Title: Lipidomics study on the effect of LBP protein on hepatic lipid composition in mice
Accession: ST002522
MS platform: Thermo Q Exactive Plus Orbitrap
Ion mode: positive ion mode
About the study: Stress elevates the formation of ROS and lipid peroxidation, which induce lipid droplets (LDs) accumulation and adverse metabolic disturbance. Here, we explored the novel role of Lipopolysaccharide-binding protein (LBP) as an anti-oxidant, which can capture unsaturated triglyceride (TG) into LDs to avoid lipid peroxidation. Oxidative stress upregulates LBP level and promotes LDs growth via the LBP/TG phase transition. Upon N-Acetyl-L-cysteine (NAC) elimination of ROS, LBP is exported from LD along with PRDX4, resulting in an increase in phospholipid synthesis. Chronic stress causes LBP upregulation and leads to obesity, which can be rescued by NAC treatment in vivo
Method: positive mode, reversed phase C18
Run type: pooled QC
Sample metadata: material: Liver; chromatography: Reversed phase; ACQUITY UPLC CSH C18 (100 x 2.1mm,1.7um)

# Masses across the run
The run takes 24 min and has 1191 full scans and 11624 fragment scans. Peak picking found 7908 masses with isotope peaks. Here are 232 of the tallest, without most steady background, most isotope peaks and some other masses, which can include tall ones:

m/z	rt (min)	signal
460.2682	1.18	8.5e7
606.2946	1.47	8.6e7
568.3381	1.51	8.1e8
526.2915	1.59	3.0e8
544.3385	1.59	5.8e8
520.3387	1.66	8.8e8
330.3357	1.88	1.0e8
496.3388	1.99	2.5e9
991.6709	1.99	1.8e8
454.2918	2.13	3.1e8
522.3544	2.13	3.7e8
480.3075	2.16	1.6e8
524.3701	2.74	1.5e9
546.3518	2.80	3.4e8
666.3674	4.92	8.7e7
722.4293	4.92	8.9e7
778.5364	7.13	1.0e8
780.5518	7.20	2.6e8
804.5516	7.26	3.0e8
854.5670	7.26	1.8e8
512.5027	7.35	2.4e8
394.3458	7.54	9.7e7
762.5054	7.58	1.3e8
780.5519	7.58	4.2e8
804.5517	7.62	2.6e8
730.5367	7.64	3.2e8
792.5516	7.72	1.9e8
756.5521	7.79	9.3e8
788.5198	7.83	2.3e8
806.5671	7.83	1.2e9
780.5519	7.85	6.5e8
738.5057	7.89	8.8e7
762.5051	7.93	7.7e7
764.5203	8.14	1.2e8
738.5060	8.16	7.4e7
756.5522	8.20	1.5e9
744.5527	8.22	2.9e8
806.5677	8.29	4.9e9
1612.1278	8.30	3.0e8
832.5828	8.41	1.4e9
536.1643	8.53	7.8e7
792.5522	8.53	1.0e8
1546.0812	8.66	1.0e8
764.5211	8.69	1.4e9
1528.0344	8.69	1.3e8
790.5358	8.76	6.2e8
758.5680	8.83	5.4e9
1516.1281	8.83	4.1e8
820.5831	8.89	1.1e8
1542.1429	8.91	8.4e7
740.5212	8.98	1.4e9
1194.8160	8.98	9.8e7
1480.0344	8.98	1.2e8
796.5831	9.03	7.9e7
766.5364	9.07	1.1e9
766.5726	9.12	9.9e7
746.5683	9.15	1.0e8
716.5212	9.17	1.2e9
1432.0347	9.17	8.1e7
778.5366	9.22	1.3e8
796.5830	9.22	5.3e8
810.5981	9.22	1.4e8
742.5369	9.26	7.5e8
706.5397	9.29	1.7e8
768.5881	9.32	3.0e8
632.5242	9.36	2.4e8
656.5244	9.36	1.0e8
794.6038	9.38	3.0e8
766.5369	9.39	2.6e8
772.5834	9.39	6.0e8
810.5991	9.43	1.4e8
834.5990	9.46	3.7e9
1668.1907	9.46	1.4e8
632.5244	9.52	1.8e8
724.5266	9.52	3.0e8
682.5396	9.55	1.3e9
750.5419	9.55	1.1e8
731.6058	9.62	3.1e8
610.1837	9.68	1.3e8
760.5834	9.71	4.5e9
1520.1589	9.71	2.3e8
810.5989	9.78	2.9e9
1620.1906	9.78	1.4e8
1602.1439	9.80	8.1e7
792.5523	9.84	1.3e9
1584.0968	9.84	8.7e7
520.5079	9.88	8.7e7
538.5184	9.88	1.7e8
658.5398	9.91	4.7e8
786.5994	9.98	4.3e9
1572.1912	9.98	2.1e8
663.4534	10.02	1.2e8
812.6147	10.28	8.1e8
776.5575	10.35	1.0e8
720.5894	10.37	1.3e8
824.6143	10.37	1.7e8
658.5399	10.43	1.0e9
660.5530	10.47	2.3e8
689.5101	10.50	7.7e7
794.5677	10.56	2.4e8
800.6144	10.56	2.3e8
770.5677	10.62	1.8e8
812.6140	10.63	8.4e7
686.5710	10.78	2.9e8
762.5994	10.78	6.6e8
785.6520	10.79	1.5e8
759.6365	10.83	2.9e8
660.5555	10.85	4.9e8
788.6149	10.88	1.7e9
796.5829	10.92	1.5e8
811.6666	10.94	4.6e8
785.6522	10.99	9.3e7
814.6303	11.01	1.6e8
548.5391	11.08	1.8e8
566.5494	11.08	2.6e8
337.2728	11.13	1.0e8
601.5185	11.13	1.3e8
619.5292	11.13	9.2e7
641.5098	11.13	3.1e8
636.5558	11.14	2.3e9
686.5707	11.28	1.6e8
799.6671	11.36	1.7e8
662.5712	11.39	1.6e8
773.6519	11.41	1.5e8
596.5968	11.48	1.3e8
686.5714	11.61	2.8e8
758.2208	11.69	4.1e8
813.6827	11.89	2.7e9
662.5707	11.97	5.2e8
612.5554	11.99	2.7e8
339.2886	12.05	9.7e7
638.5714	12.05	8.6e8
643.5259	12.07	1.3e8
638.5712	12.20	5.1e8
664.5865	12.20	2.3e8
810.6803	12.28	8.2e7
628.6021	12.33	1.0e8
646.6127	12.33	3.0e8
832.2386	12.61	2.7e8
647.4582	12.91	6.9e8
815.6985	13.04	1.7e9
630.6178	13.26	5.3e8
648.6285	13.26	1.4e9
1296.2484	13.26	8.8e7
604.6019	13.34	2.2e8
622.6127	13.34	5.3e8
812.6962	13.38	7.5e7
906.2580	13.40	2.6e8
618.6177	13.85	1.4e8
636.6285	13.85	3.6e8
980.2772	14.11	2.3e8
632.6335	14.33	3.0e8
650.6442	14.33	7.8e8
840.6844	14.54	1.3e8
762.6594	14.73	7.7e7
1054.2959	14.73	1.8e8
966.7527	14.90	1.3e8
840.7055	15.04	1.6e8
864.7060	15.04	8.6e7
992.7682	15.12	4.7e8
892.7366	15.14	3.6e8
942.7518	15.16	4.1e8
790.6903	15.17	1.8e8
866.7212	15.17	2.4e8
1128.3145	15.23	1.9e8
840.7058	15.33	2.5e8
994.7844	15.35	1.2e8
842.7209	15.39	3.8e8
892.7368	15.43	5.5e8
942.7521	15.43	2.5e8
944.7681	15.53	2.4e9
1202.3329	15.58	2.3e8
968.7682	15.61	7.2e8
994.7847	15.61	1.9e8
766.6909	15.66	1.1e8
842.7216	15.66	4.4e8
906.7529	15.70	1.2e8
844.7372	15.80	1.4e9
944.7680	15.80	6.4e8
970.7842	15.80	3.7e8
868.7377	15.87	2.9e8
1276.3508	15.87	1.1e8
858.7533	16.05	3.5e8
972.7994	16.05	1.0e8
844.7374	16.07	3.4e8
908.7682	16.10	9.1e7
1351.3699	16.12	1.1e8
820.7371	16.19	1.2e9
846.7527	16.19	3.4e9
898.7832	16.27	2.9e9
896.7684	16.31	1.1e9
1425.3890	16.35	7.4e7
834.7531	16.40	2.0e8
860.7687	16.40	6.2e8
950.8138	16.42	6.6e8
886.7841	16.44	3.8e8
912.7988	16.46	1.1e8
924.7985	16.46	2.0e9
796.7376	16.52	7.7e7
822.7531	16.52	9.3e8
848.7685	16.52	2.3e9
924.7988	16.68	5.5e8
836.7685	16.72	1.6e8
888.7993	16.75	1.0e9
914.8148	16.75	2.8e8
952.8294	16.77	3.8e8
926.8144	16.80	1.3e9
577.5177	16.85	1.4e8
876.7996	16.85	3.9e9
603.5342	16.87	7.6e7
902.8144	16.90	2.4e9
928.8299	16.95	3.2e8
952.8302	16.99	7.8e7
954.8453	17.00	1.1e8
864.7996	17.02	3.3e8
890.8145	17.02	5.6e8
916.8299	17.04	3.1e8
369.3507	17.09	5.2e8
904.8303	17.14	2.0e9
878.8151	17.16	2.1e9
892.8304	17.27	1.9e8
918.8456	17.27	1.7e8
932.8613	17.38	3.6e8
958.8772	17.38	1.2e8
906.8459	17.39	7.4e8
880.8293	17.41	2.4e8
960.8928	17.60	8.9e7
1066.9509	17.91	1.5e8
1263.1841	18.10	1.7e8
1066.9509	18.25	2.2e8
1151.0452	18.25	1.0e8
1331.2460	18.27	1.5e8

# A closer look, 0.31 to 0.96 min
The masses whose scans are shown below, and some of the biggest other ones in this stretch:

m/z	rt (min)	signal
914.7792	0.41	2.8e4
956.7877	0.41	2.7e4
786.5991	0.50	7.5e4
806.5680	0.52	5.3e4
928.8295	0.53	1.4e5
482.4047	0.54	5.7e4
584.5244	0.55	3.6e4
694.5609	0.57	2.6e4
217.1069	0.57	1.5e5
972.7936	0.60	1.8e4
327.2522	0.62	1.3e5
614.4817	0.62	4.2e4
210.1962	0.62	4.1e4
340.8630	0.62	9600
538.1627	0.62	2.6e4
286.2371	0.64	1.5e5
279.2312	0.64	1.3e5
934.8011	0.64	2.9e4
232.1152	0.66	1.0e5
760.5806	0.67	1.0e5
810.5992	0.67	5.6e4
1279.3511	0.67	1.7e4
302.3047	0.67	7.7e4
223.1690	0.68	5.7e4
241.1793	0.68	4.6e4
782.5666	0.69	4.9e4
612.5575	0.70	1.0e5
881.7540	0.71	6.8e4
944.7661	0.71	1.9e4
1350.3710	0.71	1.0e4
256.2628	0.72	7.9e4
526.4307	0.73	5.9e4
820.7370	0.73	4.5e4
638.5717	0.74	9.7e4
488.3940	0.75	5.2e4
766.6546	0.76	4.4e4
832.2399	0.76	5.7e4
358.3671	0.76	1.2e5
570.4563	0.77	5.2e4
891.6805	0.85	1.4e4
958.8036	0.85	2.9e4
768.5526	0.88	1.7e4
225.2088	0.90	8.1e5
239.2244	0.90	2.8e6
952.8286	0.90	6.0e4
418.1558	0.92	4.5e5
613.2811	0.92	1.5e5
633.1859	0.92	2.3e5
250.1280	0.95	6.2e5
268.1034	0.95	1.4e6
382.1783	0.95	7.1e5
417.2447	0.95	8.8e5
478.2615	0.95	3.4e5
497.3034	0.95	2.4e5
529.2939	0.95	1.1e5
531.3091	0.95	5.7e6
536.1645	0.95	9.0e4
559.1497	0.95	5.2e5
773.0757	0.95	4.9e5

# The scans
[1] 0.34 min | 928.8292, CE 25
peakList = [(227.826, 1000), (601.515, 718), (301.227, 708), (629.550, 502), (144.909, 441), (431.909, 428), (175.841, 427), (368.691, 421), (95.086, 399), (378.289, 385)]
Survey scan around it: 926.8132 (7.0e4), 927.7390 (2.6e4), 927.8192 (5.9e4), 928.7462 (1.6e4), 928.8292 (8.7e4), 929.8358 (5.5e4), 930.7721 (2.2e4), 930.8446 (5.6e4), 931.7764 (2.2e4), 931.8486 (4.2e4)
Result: Tentative composition C59H110NO6+.

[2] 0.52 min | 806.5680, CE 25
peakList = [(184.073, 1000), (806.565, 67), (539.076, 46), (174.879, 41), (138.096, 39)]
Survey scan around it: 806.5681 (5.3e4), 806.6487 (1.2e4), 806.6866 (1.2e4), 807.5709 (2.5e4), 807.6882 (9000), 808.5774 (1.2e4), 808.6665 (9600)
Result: Likely formula C46H80NO8P ([M+H]+, ion C46H81NO8P+). Estimated probability 0.88.

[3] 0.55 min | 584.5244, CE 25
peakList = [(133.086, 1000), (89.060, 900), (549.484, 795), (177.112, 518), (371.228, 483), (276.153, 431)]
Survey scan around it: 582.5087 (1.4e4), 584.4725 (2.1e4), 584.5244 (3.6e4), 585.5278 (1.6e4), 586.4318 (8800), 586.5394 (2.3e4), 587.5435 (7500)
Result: Tentative composition C35H70NO5+. Estimated probability 0.84.

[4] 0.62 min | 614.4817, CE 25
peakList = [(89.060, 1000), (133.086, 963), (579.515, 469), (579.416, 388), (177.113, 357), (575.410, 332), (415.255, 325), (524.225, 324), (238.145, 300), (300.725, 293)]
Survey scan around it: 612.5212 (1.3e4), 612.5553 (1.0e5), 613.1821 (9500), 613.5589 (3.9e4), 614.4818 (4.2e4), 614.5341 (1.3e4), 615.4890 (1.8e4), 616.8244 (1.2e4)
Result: Tentative composition C31H68NO10+. Estimated probability 0.61.

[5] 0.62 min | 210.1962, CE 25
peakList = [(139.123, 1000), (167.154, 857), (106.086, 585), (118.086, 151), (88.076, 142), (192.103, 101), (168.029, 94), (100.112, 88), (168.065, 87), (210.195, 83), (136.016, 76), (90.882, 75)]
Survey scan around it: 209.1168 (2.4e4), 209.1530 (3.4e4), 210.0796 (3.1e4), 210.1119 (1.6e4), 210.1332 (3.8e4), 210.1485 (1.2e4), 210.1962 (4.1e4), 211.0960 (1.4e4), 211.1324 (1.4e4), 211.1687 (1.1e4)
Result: Tentative composition C12H24N3+. This spectrum alone may not be enough to confirm it. Estimated probability 0.81. The spectrum may be mixed.

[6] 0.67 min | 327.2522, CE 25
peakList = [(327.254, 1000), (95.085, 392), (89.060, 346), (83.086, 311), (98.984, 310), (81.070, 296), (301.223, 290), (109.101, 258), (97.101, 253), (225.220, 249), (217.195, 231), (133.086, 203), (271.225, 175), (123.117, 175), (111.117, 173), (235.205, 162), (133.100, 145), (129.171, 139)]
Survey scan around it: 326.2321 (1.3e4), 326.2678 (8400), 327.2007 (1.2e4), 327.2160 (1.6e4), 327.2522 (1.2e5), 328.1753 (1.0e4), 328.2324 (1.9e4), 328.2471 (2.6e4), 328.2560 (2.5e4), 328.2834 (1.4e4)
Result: Tentative composition C19H35O4+. Estimated probability 0.81.

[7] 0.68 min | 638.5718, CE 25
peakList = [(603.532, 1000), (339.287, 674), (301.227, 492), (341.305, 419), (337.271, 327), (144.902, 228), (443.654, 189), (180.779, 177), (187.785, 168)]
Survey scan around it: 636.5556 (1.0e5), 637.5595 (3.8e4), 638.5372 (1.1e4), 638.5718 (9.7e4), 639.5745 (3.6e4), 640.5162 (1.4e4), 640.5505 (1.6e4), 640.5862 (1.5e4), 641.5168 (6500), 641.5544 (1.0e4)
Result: Composition C39H76NO5+; not identified further. A better scan would help confirm this.

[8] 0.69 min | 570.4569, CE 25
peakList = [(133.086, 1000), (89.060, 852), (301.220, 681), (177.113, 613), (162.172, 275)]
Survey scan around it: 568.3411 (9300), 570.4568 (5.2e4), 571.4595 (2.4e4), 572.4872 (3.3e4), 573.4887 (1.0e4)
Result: Assigned ions: 177.113 C8H17O4+, 133.086 C6H13O3+, 89.060 C4H9O2+. Tentative composition C29H64NO9+. Estimated probability 0.53.
Chance of each structure for C29H60O9 [M+NH4]+:
CCCCCCCCCCCCCOCCOCCOCCOCCOCCOCCOCCOCCO (0.11)
none of these (0.89)

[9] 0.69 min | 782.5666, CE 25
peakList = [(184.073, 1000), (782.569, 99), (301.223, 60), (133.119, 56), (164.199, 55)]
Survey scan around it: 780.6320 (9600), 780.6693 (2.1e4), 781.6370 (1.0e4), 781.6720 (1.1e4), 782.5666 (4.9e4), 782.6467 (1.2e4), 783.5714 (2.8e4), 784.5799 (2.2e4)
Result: Likely formula C44H80NO8P ([M+H]+, ion C44H81NO8P+). Estimated probability 0.87.

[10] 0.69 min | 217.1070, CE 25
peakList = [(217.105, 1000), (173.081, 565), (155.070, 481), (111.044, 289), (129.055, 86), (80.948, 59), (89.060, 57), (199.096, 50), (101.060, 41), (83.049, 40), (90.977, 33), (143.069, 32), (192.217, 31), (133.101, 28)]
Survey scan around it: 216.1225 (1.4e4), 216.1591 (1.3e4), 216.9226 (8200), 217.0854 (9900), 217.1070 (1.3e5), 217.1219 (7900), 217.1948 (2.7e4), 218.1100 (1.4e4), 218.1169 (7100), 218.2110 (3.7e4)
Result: Low-mass fragments fit 111.044 C6H7O2+, 101.060 C5H9O2+, 89.060 C4H9O2+, 83.049 C5H7O+.

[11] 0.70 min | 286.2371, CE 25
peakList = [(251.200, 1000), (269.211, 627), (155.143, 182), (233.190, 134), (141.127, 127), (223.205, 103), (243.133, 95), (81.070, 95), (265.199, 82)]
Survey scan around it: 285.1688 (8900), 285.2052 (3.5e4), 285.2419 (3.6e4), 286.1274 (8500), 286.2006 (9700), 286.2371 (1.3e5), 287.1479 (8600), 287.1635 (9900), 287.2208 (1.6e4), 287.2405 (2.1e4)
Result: Mass differences fit NH3 to 269.211. Likely formula C16H28O3 ([M+NH4]+, ion C16H32NO3+).

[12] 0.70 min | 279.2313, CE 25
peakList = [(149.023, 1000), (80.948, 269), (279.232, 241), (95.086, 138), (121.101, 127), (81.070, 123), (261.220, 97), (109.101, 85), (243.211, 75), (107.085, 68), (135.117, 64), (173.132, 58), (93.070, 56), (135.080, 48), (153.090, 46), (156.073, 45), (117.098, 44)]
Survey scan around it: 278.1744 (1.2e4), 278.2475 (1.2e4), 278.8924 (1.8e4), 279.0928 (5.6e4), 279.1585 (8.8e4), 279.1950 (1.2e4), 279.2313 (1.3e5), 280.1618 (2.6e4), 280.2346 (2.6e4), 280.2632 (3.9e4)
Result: Composition C18H31O2+; not identified further. The spectrum may be mixed.

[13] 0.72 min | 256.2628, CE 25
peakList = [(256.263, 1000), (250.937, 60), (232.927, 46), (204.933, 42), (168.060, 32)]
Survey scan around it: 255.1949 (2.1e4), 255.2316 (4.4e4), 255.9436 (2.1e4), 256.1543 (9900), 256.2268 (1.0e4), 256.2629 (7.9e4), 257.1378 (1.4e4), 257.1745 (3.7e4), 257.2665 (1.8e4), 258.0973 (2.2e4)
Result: Tentative composition C16H34NO+. This spectrum alone may not be enough to confirm it.

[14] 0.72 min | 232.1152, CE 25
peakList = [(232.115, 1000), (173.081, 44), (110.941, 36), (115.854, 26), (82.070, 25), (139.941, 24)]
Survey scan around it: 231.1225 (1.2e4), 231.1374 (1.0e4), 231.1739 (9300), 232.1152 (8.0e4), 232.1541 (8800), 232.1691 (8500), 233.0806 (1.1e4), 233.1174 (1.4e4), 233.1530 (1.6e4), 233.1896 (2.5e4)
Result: Tentative composition C8H19NNaO5+. This ion alone may not settle the call.

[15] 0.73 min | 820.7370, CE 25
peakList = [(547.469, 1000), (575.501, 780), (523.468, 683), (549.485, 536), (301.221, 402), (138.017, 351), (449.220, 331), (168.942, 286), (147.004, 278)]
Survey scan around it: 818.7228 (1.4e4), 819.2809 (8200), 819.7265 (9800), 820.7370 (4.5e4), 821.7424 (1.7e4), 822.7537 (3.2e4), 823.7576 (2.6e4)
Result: Composition C51H98NO6+; not identified further. A better scan would help confirm this.

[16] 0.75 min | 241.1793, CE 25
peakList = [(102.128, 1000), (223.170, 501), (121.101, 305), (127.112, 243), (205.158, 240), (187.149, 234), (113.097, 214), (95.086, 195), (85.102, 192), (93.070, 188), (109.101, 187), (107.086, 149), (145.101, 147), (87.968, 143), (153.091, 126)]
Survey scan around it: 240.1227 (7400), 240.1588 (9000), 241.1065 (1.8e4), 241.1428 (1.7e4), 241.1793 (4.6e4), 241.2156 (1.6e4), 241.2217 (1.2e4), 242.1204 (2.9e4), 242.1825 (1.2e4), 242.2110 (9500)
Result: Mass differences fit H2O to 223.170. Composition C14H25O3+; not identified further. Estimated probability 0.99. The spectrum may be mixed.

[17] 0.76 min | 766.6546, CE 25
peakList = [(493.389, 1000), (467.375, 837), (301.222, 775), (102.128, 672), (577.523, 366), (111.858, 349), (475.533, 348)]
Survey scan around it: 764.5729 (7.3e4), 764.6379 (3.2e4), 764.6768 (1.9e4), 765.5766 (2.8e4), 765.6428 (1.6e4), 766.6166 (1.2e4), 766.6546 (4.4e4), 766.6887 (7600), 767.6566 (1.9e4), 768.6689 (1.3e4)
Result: Composition C46H88NO7+; not identified further. Estimated probability 0.98. Class: Glycerolipids. A better scan would help confirm this.

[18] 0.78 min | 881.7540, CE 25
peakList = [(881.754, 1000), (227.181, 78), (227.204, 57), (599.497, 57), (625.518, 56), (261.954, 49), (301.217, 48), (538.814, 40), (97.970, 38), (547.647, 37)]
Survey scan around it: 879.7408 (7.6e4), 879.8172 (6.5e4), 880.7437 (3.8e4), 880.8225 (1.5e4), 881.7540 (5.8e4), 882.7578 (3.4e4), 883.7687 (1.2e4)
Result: Composition C55H102NaO6+; not identified further. A better scan would help confirm this.

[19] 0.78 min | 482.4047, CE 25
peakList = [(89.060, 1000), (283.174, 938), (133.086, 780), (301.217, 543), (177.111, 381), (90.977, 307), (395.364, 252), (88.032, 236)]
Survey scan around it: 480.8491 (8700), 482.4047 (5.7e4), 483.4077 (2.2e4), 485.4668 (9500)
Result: Composition C25H56NO7+; not identified further. A better scan would help confirm this.

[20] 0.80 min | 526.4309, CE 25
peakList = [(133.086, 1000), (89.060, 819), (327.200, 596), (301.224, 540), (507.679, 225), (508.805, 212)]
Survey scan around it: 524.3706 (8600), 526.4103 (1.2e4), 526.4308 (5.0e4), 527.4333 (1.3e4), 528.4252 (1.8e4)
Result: Likely formula C27H56O8 ([M+NH4]+, ion C27H60NO8+). A better scan would help confirm this. Estimated probability 0.92.
Chance of each structure for C27H56O8 [M+NH4]+:
CCCCCCCCCCCCCOCCOCCOCCOCCOCCOCCOCCO (0.17)
CCCCCCCCCCCC(C)OCCOCCOCCOCCOCCOCCOCCO (in silico) (0.09)
none of these (0.74)

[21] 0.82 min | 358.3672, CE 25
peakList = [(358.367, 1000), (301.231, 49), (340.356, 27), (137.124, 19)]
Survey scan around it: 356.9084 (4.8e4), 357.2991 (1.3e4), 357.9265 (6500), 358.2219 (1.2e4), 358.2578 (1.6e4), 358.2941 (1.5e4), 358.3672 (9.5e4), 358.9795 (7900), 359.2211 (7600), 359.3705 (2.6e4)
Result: Tentative composition C22H48NO2+.

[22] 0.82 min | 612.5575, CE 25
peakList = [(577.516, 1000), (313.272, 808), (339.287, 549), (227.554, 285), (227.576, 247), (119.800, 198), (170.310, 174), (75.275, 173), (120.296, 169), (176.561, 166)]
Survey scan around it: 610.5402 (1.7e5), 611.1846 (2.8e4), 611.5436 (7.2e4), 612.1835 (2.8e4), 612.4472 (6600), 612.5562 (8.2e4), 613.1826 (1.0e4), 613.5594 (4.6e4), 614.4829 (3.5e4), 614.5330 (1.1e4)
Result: Composition C37H74NO5+; not identified further. A better scan would help confirm this.

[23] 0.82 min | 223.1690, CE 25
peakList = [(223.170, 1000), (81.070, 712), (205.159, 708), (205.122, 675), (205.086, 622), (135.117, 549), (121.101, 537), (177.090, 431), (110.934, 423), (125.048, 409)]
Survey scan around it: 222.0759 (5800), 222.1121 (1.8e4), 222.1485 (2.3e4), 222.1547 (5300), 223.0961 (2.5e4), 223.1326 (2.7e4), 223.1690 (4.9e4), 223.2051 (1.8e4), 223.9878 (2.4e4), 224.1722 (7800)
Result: Mass differences fit H2O to 205.159. Tentative composition C14H23O2+. The spectrum may be mixed.

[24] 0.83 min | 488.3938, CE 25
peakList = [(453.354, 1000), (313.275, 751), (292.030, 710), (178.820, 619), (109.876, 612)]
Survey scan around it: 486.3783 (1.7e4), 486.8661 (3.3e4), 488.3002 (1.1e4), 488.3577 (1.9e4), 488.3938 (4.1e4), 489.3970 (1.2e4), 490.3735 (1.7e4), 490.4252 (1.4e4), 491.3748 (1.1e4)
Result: Tentative composition C27H54NO6+. Some main peaks are unassigned, so the spectrum may be mixed.

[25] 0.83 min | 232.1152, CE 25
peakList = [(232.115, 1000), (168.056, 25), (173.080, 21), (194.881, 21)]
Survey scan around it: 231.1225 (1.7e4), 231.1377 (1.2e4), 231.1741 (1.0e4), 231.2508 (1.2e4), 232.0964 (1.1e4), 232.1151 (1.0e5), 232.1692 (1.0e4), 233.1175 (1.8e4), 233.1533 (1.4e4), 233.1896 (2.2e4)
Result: Tentative composition C8H19NNaO5+. This ion alone may not settle the call.

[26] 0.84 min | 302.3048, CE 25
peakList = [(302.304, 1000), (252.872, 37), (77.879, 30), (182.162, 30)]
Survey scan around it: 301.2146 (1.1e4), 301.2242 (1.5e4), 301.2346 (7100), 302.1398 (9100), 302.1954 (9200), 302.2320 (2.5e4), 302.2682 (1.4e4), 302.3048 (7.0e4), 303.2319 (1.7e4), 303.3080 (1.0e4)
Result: Tentative composition C18H40NO2+.

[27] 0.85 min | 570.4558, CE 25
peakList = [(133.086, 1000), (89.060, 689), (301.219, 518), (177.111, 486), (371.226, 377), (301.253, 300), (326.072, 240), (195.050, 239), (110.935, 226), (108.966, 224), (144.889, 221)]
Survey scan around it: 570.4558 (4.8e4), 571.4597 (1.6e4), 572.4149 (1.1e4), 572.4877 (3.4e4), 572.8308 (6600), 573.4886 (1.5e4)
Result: Composition C29H64NO9+; not identified further. A better scan would help confirm this.

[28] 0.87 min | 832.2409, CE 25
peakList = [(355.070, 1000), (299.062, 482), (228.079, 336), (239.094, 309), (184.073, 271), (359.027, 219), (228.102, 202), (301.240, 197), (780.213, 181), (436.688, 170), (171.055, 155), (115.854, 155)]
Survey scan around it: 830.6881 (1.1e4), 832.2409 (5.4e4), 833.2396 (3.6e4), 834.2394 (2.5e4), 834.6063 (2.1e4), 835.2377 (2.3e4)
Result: Likely siloxane background ion. A better scan would help confirm this. Estimated probability 0.93.

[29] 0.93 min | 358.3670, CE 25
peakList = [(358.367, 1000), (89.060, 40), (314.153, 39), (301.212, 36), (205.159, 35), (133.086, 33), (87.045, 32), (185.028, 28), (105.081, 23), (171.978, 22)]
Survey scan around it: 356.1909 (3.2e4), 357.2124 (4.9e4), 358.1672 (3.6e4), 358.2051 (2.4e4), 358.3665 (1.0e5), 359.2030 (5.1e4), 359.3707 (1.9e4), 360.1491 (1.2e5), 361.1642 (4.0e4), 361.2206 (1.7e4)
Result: Tentative composition C22H48NO2+.

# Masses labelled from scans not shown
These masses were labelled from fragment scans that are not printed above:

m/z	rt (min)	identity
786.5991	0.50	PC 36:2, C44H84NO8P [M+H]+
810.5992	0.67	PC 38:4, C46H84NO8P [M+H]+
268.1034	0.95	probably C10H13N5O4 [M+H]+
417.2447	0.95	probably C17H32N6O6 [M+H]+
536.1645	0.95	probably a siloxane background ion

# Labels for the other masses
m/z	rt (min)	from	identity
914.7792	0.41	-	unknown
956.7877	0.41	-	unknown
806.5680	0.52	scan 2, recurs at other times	probably C46H80NO8P [M+H]+ (perhaps background, or a peak's tail)
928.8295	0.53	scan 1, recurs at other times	tentatively C59H110NO6+ (perhaps background, or a peak's tail)
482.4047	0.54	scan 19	probably C25H56NO7+
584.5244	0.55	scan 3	tentatively C35H70NO5+
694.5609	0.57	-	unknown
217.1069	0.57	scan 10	unknown
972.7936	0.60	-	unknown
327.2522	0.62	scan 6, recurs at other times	tentatively C19H35O4+ (perhaps background, or a peak's tail)
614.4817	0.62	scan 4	tentatively C31H68NO10+
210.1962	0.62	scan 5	tentatively C12H24N3+ (the spectrum may be mixed)
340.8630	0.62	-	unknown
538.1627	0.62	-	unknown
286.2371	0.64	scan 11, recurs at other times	probably C16H28O3 [M+NH4]+ (perhaps background, or a peak's tail)
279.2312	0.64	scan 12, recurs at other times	probably C18H31O2+ (the spectrum may be mixed) (perhaps background, or a peak's tail)
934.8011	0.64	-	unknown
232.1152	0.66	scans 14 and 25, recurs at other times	tentatively C8H19NNaO5+ (perhaps background, or a peak's tail)
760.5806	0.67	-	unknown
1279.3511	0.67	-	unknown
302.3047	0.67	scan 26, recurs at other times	tentatively C18H40NO2+ (perhaps background, or a peak's tail)
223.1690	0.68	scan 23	tentatively C14H23O2+ (the spectrum may be mixed)
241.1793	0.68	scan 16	C14H25O3+ (the spectrum may be mixed)
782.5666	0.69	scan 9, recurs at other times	probably C44H80NO8P [M+H]+ (perhaps background, or a peak's tail)
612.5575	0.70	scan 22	probably C37H74NO5+
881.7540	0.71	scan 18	probably C55H102NaO6+
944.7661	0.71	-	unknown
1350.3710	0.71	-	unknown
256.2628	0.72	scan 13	tentatively C16H34NO+
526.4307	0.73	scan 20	probably C27H56O8 [M+NH4]+
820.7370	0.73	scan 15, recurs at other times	probably C51H98NO6+ (perhaps background, or a peak's tail)
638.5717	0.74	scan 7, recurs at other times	probably C39H76NO5+ (perhaps background, or a peak's tail)
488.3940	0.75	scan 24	tentatively C27H54NO6+ (the spectrum may be mixed)
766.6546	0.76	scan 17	probably C46H88NO7+
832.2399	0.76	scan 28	probably a siloxane background ion
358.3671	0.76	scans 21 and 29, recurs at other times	tentatively C22H48NO2+ (perhaps background, or a peak's tail)
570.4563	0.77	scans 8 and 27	tentatively C29H64NO9+
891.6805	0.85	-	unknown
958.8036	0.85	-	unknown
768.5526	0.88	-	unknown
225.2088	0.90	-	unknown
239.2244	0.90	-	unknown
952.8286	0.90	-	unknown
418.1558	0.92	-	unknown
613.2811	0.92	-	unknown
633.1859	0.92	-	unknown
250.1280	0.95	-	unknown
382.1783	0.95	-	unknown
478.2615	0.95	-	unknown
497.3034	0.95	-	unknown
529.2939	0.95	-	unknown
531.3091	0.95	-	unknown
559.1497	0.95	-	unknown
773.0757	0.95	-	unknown